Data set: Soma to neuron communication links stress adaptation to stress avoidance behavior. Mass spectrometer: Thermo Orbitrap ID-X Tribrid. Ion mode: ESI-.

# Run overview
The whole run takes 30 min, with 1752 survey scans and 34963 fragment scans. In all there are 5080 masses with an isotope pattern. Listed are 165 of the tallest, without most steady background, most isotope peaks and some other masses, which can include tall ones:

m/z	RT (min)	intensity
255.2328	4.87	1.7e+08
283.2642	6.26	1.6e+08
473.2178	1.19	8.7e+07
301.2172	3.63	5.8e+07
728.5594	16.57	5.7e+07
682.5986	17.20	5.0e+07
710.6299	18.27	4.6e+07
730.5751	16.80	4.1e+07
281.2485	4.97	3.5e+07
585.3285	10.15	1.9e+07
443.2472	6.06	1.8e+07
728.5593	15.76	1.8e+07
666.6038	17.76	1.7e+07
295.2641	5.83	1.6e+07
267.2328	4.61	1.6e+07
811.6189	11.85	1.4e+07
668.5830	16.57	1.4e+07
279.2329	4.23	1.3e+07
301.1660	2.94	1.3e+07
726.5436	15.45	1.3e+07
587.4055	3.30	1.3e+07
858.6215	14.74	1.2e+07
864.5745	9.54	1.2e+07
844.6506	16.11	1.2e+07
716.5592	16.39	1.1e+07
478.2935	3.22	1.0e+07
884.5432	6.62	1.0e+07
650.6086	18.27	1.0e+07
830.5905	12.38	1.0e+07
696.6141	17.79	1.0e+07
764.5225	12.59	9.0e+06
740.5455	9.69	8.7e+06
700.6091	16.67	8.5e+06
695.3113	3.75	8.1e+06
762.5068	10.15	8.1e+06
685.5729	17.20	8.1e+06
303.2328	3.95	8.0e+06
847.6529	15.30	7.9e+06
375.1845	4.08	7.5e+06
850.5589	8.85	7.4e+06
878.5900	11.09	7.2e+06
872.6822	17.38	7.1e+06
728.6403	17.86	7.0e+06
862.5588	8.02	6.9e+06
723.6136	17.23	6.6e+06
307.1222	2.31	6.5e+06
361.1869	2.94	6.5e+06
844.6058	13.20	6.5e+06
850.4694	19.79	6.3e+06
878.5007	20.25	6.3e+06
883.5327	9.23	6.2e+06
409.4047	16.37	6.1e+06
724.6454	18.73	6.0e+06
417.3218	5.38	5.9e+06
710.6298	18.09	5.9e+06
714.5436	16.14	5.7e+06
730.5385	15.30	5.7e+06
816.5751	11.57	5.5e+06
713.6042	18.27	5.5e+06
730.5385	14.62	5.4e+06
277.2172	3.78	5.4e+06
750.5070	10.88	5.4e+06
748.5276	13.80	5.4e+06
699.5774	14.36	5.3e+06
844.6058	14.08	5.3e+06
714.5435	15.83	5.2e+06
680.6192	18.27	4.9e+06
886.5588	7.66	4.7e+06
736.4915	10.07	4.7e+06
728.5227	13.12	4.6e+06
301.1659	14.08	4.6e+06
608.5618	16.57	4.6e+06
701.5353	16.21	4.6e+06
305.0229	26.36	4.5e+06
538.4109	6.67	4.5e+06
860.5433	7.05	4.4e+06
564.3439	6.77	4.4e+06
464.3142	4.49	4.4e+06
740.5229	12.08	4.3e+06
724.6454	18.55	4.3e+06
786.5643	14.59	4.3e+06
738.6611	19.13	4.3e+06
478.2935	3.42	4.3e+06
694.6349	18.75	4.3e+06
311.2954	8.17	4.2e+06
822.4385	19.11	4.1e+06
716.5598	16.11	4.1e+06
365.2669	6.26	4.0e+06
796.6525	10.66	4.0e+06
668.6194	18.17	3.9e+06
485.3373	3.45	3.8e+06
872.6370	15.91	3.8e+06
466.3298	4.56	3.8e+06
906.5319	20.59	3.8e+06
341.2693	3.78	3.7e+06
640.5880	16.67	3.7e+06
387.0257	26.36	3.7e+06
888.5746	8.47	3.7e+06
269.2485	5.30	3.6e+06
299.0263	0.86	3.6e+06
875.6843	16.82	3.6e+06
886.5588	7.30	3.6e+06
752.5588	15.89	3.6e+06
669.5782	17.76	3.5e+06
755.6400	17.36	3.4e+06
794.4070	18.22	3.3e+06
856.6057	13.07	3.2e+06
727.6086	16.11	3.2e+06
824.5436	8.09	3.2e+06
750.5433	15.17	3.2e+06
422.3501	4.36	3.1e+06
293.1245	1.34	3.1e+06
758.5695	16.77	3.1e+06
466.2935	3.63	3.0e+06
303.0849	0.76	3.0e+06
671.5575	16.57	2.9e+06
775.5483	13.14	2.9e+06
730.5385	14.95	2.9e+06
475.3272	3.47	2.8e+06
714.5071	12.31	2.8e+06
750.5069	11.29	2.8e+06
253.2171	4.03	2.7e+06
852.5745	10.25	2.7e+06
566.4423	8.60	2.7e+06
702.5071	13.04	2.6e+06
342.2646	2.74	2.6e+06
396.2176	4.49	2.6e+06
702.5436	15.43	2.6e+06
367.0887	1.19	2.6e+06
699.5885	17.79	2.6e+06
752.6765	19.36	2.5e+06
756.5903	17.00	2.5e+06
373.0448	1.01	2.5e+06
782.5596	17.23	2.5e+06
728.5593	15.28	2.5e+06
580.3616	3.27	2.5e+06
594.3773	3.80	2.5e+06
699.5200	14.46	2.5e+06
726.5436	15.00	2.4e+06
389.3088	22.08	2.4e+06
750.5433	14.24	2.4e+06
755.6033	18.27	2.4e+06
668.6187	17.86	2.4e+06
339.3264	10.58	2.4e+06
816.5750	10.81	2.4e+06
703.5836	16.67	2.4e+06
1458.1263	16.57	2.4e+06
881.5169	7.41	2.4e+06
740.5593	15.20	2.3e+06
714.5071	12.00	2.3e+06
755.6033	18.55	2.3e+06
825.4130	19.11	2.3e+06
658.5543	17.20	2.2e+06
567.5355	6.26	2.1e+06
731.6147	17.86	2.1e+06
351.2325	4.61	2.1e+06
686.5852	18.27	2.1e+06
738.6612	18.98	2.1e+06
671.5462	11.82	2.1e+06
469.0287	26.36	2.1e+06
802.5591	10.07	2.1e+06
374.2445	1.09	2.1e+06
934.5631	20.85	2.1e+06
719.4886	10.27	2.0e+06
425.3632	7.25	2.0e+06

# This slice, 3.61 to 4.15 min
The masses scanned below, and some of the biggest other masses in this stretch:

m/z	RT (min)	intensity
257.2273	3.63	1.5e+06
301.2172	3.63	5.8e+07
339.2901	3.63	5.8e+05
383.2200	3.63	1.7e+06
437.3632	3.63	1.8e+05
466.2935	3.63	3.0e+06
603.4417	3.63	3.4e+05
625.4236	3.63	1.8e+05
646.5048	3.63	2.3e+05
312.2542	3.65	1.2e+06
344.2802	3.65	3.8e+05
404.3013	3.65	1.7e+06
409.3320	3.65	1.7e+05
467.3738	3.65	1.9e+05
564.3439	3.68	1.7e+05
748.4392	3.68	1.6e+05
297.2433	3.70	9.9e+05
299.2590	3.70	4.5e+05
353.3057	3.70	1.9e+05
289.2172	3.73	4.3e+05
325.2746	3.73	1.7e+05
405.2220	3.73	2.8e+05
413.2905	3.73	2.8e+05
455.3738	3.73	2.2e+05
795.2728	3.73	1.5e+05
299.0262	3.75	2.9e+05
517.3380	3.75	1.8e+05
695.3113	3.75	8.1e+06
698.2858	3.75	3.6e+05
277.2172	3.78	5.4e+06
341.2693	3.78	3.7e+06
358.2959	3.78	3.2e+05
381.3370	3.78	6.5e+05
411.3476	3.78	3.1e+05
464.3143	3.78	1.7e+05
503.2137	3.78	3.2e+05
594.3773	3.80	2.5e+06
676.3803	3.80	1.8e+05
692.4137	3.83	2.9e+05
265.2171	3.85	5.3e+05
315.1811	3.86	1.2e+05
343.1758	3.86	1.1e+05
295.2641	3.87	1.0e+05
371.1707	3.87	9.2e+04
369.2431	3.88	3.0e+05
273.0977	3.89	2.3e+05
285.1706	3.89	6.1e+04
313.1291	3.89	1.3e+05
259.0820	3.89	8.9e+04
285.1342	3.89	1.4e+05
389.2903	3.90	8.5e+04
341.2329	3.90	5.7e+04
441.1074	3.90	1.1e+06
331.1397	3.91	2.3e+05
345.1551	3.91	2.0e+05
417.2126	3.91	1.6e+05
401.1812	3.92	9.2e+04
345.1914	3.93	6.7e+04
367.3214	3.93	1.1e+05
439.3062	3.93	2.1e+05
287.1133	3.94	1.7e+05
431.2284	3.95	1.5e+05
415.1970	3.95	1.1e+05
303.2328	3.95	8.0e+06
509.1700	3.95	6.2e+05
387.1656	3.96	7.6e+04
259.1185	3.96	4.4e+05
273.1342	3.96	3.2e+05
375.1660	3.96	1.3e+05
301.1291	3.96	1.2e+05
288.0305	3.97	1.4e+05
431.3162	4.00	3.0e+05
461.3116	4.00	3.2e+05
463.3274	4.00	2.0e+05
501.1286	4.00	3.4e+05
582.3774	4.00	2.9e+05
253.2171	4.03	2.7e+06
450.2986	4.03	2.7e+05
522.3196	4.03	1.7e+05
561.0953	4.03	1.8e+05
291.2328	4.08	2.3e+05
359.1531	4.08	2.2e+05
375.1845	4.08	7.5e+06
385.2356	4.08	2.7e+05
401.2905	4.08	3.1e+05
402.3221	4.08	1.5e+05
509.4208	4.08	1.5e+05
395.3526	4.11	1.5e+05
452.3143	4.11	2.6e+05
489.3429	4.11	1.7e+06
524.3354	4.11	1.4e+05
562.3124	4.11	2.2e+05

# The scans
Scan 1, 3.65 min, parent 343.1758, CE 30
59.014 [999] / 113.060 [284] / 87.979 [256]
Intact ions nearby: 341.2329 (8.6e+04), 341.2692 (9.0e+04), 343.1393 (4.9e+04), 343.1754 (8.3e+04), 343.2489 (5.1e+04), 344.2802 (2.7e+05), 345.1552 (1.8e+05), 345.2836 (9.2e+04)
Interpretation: C17H27O7-; most likely C17H28O7 as [M-H]-. No structure assigned. The spectrum may be mixed.
Assigned peaks: 113.060 = C6H9O2-; 59.014 = C2H3O2-

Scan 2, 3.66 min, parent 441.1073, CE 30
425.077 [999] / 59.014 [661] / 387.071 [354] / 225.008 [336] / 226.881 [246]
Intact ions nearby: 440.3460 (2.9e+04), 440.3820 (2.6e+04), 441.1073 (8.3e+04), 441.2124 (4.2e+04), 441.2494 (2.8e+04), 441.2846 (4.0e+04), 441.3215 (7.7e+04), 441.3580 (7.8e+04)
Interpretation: Tentative composition C20H18ClN6O4-. This scan alone may not settle the call. The spectrum may be mixed.
Ranked candidates for C20H18N6O4 [M+Cl]-: 29% CC(=O)OCCN(CCC#N)c1ccc(N=Nc2ccc([N+](=O)[O-])cc2C#N)cc1; 71% not listed
Assigned peaks: 425.077 = C19H14ClN6O4- loss of CH4; 225.008 = C9H6ClN2O3-; 59.014 = C2H3O2-

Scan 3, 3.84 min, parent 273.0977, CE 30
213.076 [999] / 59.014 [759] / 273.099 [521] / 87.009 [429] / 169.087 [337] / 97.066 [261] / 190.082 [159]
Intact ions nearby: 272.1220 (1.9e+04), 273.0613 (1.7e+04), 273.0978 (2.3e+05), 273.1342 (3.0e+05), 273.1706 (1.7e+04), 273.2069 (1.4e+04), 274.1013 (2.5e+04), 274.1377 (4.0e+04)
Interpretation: Ion formula C12H17O7-; adduct and structure open.
Assigned peaks: 273.099 = C12H17O7- (precursor); 213.076 = C10H13O5- loss of C2H4O2; 169.087 = C9H13O3- loss of C3H4O4; 97.066 = C6H9O- loss of C6H8O6; 87.009 = C3H3O3- loss of C9H14O4; 59.014 = C2H3O2-

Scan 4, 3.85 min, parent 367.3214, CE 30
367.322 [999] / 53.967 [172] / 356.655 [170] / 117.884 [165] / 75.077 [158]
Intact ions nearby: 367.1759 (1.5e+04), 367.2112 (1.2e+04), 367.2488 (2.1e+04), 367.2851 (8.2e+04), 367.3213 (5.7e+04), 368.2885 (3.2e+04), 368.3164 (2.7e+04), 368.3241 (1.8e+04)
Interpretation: Tentative composition C23H43O3-. This scan alone may not settle the call. The spectrum may be mixed.

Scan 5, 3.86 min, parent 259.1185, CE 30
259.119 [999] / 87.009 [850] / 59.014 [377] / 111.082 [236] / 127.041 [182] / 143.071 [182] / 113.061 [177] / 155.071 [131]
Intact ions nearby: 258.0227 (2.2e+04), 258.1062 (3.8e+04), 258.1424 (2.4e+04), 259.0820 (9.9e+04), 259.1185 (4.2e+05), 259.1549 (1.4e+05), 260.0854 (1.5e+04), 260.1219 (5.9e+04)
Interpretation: Ion formula C12H19O6-; adduct and structure open.
Assigned peaks: 259.119 = C12H19O6- (precursor); 155.071 = C8H11O3- loss of C4H8O3; 143.071 = C7H11O3- loss of C5H8O3; 127.041 = C6H7O3- loss of C6H12O3; 113.061 = C6H9O2- loss of C6H10O4; 111.082 = C7H11O- loss of C5H8O5; 87.009 = C3H3O3- loss of C9H16O3; 59.014 = C2H3O2-

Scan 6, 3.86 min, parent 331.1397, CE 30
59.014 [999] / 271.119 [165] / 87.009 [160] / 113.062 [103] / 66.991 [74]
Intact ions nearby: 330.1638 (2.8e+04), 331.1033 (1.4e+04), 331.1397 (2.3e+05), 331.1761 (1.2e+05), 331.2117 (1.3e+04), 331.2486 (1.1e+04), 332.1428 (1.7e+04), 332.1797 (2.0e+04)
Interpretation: Ion formula C15H23O8-; adduct and structure open.
Assigned peaks: 271.119 = C13H19O6- loss of C2H4O2; 87.009 = C3H3O3-; 59.014 = C2H3O2-

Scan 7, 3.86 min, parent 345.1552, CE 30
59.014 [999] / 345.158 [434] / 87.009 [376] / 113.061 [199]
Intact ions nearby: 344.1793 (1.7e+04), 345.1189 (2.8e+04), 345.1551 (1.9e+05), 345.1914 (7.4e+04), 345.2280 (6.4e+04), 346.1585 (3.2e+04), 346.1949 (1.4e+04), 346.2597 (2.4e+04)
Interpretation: Ion formula C16H25O8-; adduct and structure open.
Assigned peaks: 345.158 = C16H25O8- (precursor); 113.061 = C6H9O2-; 87.009 = C3H3O3-; 59.014 = C2H3O2-

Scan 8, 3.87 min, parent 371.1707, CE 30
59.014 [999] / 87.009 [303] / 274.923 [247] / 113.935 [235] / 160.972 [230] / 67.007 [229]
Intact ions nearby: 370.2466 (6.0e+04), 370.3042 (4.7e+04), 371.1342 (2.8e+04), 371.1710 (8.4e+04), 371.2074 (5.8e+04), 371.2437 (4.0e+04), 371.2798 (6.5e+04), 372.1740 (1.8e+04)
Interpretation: Tentative composition C18H27O8-. The spectrum may be mixed.
Assigned peaks: 87.009 = C3H3O3-; 59.014 = C2H3O2-

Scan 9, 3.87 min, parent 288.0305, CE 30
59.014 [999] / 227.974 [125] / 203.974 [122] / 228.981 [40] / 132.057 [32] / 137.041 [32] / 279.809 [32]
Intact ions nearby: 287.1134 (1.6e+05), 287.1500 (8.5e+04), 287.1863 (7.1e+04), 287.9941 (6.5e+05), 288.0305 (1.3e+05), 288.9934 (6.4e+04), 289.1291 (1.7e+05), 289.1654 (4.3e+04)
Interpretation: Ranked ion formulas (unconfirmed): C11H12Cl2N3O2-, score 0.66. If right, neutral C11H13Cl2N3O2, [M-H]-. Under C11H12Cl2N3O2-: assigned ions: 227.974 C8H4Cl2N3O-, 203.974 C6H4Cl2N3O-, 59.014 C2H3O2-. The spectrum may be mixed.

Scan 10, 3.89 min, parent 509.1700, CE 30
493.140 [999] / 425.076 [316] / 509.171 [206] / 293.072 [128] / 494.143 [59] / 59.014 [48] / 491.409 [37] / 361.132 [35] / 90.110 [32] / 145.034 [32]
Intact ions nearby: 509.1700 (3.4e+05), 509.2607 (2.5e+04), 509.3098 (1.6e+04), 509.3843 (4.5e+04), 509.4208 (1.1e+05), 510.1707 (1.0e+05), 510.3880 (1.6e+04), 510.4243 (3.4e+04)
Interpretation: Ranked ion formulas (unconfirmed): C22H29N4O8S-, score 0.09.

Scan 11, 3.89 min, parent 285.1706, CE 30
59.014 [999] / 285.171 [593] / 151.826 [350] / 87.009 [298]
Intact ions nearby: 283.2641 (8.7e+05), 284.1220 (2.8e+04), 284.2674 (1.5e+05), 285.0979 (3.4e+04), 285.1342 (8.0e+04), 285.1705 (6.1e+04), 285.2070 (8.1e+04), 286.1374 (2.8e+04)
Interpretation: Tentative composition C15H25O5-. The spectrum may be mixed.
Assigned peaks: 285.171 = C15H25O5- (precursor); 87.009 = C3H3O3- loss of C12H22O2; 59.014 = C2H3O2-

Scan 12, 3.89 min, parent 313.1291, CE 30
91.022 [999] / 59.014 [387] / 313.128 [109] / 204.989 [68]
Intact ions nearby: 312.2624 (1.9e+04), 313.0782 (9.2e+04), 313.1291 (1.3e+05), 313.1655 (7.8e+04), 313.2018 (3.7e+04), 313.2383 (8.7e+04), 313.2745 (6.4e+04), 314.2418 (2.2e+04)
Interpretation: Tentative composition C15H21O7-. This scan alone may not settle the call. The spectrum may be mixed.

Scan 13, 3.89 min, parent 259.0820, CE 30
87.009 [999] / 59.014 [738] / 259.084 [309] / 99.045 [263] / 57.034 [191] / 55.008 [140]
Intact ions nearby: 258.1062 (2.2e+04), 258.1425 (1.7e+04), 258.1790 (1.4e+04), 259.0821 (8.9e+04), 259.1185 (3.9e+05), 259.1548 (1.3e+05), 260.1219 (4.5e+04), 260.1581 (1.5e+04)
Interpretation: Ion formula C11H15O7-; adduct and structure open.
Assigned peaks: 259.084 = C11H15O7- (precursor); 99.045 = C5H7O2- loss of C6H8O5; 87.009 = C3H3O3- loss of C8H12O4; 59.014 = C2H3O2-; 57.034 = C3H5O-

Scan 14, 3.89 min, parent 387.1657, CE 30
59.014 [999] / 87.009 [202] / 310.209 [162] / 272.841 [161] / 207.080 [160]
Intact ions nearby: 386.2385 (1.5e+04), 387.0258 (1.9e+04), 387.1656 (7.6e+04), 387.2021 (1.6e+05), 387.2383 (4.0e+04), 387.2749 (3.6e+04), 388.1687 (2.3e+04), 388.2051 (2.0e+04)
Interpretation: Ion formula C18H27O9-; adduct and structure open.
Assigned peaks: 87.009 = C3H3O3-; 59.014 = C2H3O2-

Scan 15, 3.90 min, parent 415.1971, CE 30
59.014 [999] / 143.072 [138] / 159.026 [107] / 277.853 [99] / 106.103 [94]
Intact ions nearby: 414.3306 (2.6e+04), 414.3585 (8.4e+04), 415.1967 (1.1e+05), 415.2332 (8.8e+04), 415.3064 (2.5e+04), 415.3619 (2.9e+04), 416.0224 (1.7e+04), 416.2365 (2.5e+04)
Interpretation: Tentative composition C20H31O9-. This scan alone may not settle the call. The spectrum may be mixed.
Assigned peaks: 143.072 = C7H11O3-; 59.014 = C2H3O2-

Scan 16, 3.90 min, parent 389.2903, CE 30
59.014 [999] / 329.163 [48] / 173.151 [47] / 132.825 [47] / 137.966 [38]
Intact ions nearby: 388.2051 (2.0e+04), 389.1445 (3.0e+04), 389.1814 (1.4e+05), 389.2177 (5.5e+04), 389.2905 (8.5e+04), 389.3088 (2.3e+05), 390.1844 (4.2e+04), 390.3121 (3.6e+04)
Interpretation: Ion formula C21H41O6-; adduct and structure open.
Assigned peaks: 59.014 = C2H3O2-

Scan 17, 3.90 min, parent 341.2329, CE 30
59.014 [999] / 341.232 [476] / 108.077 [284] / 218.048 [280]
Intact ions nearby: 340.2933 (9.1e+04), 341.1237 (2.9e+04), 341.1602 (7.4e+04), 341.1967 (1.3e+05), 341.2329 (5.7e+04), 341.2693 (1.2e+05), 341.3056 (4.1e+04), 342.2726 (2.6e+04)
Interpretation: Tentative composition C19H33O5-. The spectrum may be mixed.
Assigned peaks: 341.232 = C19H33O5- (precursor); 59.014 = C2H3O2-

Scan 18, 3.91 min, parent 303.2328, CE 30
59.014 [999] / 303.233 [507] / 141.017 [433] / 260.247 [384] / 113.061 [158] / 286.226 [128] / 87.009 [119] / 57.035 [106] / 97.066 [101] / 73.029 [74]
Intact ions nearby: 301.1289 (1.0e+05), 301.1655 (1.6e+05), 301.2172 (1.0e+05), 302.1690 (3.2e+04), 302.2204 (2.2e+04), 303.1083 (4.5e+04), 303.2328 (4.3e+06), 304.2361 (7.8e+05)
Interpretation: C20H31O2-; most likely C20H32O2 as [M-H]-. No structure assigned.
Assigned peaks: 303.233 = C20H31O2- (precursor); 113.061 = C6H9O2- loss of C14H22; 97.066 = C6H9O-; 73.029 = C3H5O2-; 59.014 = C2H3O2-; 57.035 = C3H5O-

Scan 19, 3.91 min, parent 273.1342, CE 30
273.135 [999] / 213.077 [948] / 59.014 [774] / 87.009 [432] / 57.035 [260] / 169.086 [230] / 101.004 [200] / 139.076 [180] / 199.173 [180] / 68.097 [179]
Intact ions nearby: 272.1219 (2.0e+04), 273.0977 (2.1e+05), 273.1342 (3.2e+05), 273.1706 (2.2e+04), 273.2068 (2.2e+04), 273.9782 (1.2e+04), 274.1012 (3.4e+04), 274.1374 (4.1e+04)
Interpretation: Ion formula C13H21O6-; adduct and structure open.
Assigned peaks: 273.135 = C13H21O6- (precursor); 213.077 = C10H13O5- loss of C3H8O; 139.076 = C8H11O2- loss of C5H10O4; 87.009 = C3H3O3- loss of C10H18O3; 59.014 = C2H3O2-; 57.035 = C3H5O-

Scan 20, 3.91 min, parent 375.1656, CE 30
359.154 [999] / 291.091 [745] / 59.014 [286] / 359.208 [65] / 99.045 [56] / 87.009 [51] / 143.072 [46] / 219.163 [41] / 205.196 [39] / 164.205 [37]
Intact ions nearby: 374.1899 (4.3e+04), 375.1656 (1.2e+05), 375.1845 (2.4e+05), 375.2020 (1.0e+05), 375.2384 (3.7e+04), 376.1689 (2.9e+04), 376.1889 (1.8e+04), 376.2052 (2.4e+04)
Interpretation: Tentative composition C17H27O9-. This scan alone may not settle the call. Much of the strong signal is not assigned to this ion. The spectrum may be mixed.

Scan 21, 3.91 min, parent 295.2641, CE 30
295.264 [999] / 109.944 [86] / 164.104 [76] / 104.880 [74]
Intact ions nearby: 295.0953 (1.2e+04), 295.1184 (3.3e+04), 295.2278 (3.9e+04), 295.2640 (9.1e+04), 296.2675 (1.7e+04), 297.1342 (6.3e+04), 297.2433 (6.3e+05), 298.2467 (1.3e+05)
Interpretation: Tentative composition C19H35O2-. This scan alone may not settle the call.

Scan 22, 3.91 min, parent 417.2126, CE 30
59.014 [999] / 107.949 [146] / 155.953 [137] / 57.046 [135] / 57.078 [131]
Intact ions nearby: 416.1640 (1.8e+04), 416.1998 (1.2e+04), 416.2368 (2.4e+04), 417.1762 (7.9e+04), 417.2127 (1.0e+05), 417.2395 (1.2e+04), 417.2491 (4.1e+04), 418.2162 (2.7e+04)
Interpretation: Ion formula C20H33O9-; adduct and structure open. This scan alone may not settle the call. The spectrum may be mixed.
Assigned peaks: 59.014 = C2H3O2-

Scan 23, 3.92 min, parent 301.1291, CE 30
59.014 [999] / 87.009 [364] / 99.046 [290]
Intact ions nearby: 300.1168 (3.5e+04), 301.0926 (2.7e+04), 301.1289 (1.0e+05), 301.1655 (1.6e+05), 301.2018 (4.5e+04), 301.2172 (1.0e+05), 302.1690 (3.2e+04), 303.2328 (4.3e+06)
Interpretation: Tentative composition C14H21O7-. The spectrum may be mixed.
Assigned peaks: 99.046 = C5H7O2-; 87.009 = C3H3O3-; 59.014 = C2H3O2-

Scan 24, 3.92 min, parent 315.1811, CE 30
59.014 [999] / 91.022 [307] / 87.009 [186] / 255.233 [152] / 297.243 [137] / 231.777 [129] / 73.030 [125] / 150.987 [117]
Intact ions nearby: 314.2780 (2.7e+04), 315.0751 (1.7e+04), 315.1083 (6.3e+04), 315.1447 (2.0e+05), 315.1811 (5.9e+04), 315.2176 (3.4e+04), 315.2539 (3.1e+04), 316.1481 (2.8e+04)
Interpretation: Ion formula C16H27O6-; adduct and structure open. This scan alone may not settle the call. The spectrum may be mixed.
Assigned peaks: 87.009 = C3H3O3-; 73.030 = C3H5O2-; 59.014 = C2H3O2-

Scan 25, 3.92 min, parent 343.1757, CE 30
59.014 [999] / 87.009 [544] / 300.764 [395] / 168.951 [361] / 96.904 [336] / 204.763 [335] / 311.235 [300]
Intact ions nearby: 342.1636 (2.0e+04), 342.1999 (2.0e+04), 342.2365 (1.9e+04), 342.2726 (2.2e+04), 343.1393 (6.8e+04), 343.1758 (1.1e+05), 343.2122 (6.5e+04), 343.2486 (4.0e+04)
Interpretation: Tentative composition C17H27O7-. The spectrum may be mixed.

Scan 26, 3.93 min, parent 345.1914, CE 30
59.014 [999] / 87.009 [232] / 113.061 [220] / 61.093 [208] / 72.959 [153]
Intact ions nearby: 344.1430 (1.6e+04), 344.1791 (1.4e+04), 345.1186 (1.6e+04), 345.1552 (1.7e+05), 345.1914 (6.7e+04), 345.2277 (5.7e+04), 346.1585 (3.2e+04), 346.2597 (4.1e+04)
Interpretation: Tentative composition C17H29O7-. The spectrum may be mixed.
Assigned peaks: 113.061 = C6H9O2-; 87.009 = C3H3O3-; 59.014 = C2H3O2-

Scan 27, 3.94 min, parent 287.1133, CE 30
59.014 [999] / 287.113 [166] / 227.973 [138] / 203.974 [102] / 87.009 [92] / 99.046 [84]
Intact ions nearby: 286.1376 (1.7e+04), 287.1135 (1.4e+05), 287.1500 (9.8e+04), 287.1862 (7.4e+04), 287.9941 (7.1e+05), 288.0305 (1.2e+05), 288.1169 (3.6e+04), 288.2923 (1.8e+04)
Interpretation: Tentative composition C13H19O7-. The spectrum may be mixed.
Assigned peaks: 287.113 = C13H19O7- (precursor); 99.046 = C5H7O2- loss of C8H12O5; 87.009 = C3H3O3-; 59.014 = C2H3O2-

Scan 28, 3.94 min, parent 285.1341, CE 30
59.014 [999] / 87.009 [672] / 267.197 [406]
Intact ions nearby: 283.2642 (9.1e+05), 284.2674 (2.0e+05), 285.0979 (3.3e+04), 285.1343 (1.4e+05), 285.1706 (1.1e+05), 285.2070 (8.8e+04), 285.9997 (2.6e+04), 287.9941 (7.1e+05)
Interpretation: Tentative composition C14H21O6-. The spectrum may be mixed.
Assigned peaks: 87.009 = C3H3O3- loss of C11H18O3; 59.014 = C2H3O2-

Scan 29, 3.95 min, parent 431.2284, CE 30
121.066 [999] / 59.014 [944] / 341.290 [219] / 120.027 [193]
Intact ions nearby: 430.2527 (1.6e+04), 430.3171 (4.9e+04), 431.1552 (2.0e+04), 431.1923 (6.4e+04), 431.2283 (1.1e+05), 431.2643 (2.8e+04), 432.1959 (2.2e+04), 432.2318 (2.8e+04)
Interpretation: Tentative composition C21H35O9-. This scan alone may not settle the call. The spectrum may be mixed.
Assigned peaks: 121.066 = C8H9O-; 59.014 = C2H3O2-

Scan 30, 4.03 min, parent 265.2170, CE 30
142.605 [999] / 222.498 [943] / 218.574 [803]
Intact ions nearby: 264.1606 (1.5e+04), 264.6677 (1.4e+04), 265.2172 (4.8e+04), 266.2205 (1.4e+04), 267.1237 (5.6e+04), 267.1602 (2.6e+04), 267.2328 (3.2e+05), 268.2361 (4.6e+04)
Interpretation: Ion formula C17H29O2-; adduct and structure open. This scan alone may not settle the call. Much of the strong signal is not assigned to this ion.

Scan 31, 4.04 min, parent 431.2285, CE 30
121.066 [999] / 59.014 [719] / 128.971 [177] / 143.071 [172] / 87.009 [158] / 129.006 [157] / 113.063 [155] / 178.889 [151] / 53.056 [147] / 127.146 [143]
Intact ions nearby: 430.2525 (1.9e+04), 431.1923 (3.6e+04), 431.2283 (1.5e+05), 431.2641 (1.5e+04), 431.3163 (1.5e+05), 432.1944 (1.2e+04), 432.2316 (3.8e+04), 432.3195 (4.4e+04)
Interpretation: Ion formula C21H35O9-; adduct and structure open. This scan alone may not settle the call. The spectrum may be mixed.
Assigned peaks: 143.071 = C7H11O3-; 121.066 = C8H9O-; 87.009 = C3H3O3-; 59.014 = C2H3O2-

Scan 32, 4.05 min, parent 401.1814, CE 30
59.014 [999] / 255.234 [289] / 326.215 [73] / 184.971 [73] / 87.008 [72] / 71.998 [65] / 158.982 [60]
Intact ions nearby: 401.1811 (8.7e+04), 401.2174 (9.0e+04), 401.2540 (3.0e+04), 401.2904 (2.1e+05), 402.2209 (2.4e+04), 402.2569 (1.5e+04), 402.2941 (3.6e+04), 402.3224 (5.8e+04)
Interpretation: Tentative composition C19H29O9-. This scan alone may not settle the call. The spectrum may be mixed.
Assigned peaks: 87.008 = C3H3O3-; 59.014 = C2H3O2-

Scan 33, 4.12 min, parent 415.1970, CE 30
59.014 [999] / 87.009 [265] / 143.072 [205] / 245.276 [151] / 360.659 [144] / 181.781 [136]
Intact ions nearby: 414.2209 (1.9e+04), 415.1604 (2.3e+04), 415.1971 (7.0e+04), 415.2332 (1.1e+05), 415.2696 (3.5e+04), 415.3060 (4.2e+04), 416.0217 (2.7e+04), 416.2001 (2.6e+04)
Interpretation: Tentative composition C20H31O9-. The spectrum may be mixed.
Assigned peaks: 143.072 = C7H11O3-; 87.009 = C3H3O3-; 59.014 = C2H3O2-

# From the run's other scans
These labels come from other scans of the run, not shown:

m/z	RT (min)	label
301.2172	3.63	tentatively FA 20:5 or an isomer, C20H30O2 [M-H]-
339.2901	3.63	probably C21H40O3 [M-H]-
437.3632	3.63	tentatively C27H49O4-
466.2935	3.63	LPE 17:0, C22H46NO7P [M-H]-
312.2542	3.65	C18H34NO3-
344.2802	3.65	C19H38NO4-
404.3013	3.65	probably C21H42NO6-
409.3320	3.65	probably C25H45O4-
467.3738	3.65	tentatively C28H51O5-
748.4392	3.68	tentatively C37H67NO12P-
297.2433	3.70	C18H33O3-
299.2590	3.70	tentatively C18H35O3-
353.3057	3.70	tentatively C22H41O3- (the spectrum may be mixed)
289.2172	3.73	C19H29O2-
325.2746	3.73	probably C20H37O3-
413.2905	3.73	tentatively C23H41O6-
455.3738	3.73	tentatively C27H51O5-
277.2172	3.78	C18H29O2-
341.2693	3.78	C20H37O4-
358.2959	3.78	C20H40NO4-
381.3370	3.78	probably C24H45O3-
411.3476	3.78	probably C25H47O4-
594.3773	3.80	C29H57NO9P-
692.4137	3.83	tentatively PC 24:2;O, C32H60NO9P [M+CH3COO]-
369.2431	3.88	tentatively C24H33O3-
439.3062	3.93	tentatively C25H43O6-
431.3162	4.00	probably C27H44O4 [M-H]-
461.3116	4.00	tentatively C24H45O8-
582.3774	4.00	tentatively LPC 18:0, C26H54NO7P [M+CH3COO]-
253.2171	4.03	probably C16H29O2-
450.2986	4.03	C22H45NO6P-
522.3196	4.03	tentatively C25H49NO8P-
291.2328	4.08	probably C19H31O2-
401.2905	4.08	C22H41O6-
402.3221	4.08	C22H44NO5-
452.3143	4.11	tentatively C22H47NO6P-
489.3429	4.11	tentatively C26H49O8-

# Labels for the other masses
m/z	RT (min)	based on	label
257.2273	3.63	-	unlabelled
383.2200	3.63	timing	probably [M-H+CH3COONa]- of the molecule that gives 301.2172 (tentatively FA 20:5 or an isomer)
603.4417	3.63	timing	probably [2M-H]- of the molecule that gives 301.2172 (tentatively FA 20:5 or an isomer)
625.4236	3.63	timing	probably [2M+Na-2H]- of the molecule that gives 301.2172 (tentatively FA 20:5 or an isomer)
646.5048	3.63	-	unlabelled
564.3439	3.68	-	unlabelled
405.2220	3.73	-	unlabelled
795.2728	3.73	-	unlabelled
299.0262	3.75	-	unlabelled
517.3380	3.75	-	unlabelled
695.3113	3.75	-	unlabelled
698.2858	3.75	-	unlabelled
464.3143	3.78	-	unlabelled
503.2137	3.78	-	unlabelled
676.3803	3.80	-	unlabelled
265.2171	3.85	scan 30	probably C17H29O2- (the spectrum may be mixed)
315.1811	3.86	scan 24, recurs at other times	probably C16H27O6- (the spectrum may be mixed) (perhaps background, or a peak's tail)
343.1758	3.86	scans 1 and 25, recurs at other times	probably C17H28O7 [M-H]- (the spectrum may be mixed) (perhaps background, or a peak's tail)
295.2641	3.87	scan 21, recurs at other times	tentatively C19H35O2- (perhaps background, or a peak's tail)
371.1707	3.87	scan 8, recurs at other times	tentatively C18H27O8- (the spectrum may be mixed) (perhaps background, or a peak's tail)
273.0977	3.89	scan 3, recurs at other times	C12H17O7- (perhaps background, or a peak's tail)
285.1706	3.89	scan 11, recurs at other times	tentatively C15H25O5- (the spectrum may be mixed) (perhaps background, or a peak's tail)
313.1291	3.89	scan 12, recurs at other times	tentatively C15H21O7- (the spectrum may be mixed) (perhaps background, or a peak's tail)
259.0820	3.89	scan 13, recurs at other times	C11H15O7- (perhaps background, or a peak's tail)
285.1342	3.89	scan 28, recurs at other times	tentatively C14H21O6- (the spectrum may be mixed) (perhaps background, or a peak's tail)
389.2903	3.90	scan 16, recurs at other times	C21H41O6- (perhaps background, or a peak's tail)
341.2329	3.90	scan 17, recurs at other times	tentatively C19H33O5- (the spectrum may be mixed) (perhaps background, or a peak's tail)
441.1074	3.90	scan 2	tentatively C20H18ClN6O4- (the spectrum may be mixed)
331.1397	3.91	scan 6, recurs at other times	C15H23O8- (perhaps background, or a peak's tail)
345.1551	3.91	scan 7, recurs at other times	C16H25O8- (perhaps background, or a peak's tail)
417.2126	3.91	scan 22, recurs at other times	probably C20H33O9- (the spectrum may be mixed) (perhaps background, or a peak's tail)
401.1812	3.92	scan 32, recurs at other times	tentatively C19H29O9- (the spectrum may be mixed) (perhaps background, or a peak's tail)
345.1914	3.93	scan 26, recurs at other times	tentatively C17H29O7- (the spectrum may be mixed) (perhaps background, or a peak's tail)
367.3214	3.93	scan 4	tentatively C23H43O3- (the spectrum may be mixed)
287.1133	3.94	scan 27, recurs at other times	tentatively C13H19O7- (the spectrum may be mixed) (perhaps background, or a peak's tail)
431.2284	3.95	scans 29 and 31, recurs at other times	tentatively C21H35O9- (the spectrum may be mixed) (perhaps background, or a peak's tail)
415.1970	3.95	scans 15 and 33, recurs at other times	tentatively C20H31O9- (the spectrum may be mixed) (perhaps background, or a peak's tail)
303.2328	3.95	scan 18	probably C20H32O2 [M-H]-
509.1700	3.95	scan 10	unlabelled
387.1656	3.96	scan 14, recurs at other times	C18H27O9- (perhaps background, or a peak's tail)
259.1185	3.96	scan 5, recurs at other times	C12H19O6- (perhaps background, or a peak's tail)
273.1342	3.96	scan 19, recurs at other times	C13H21O6- (perhaps background, or a peak's tail)
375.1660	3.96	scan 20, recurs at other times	tentatively C17H27O9- (the spectrum may be mixed) (perhaps background, or a peak's tail)
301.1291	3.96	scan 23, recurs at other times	tentatively C14H21O7- (the spectrum may be mixed) (perhaps background, or a peak's tail)
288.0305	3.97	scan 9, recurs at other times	unlabelled (perhaps background, or a peak's tail)
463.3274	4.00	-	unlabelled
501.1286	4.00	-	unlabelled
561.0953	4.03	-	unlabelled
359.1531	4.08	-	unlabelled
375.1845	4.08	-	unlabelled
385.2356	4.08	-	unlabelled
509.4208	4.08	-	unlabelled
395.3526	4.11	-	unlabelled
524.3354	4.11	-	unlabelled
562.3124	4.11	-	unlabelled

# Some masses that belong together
- At 3.63 min, 4 masses probably come from one molecule, tentatively FA 20:5 or an isomer (C20H30O2): 301.2172 [M-H]-, 383.2200 [M-H+CH3COONa]-, 603.4417 [2M-H]- and 625.4236 [2M+Na-2H]-.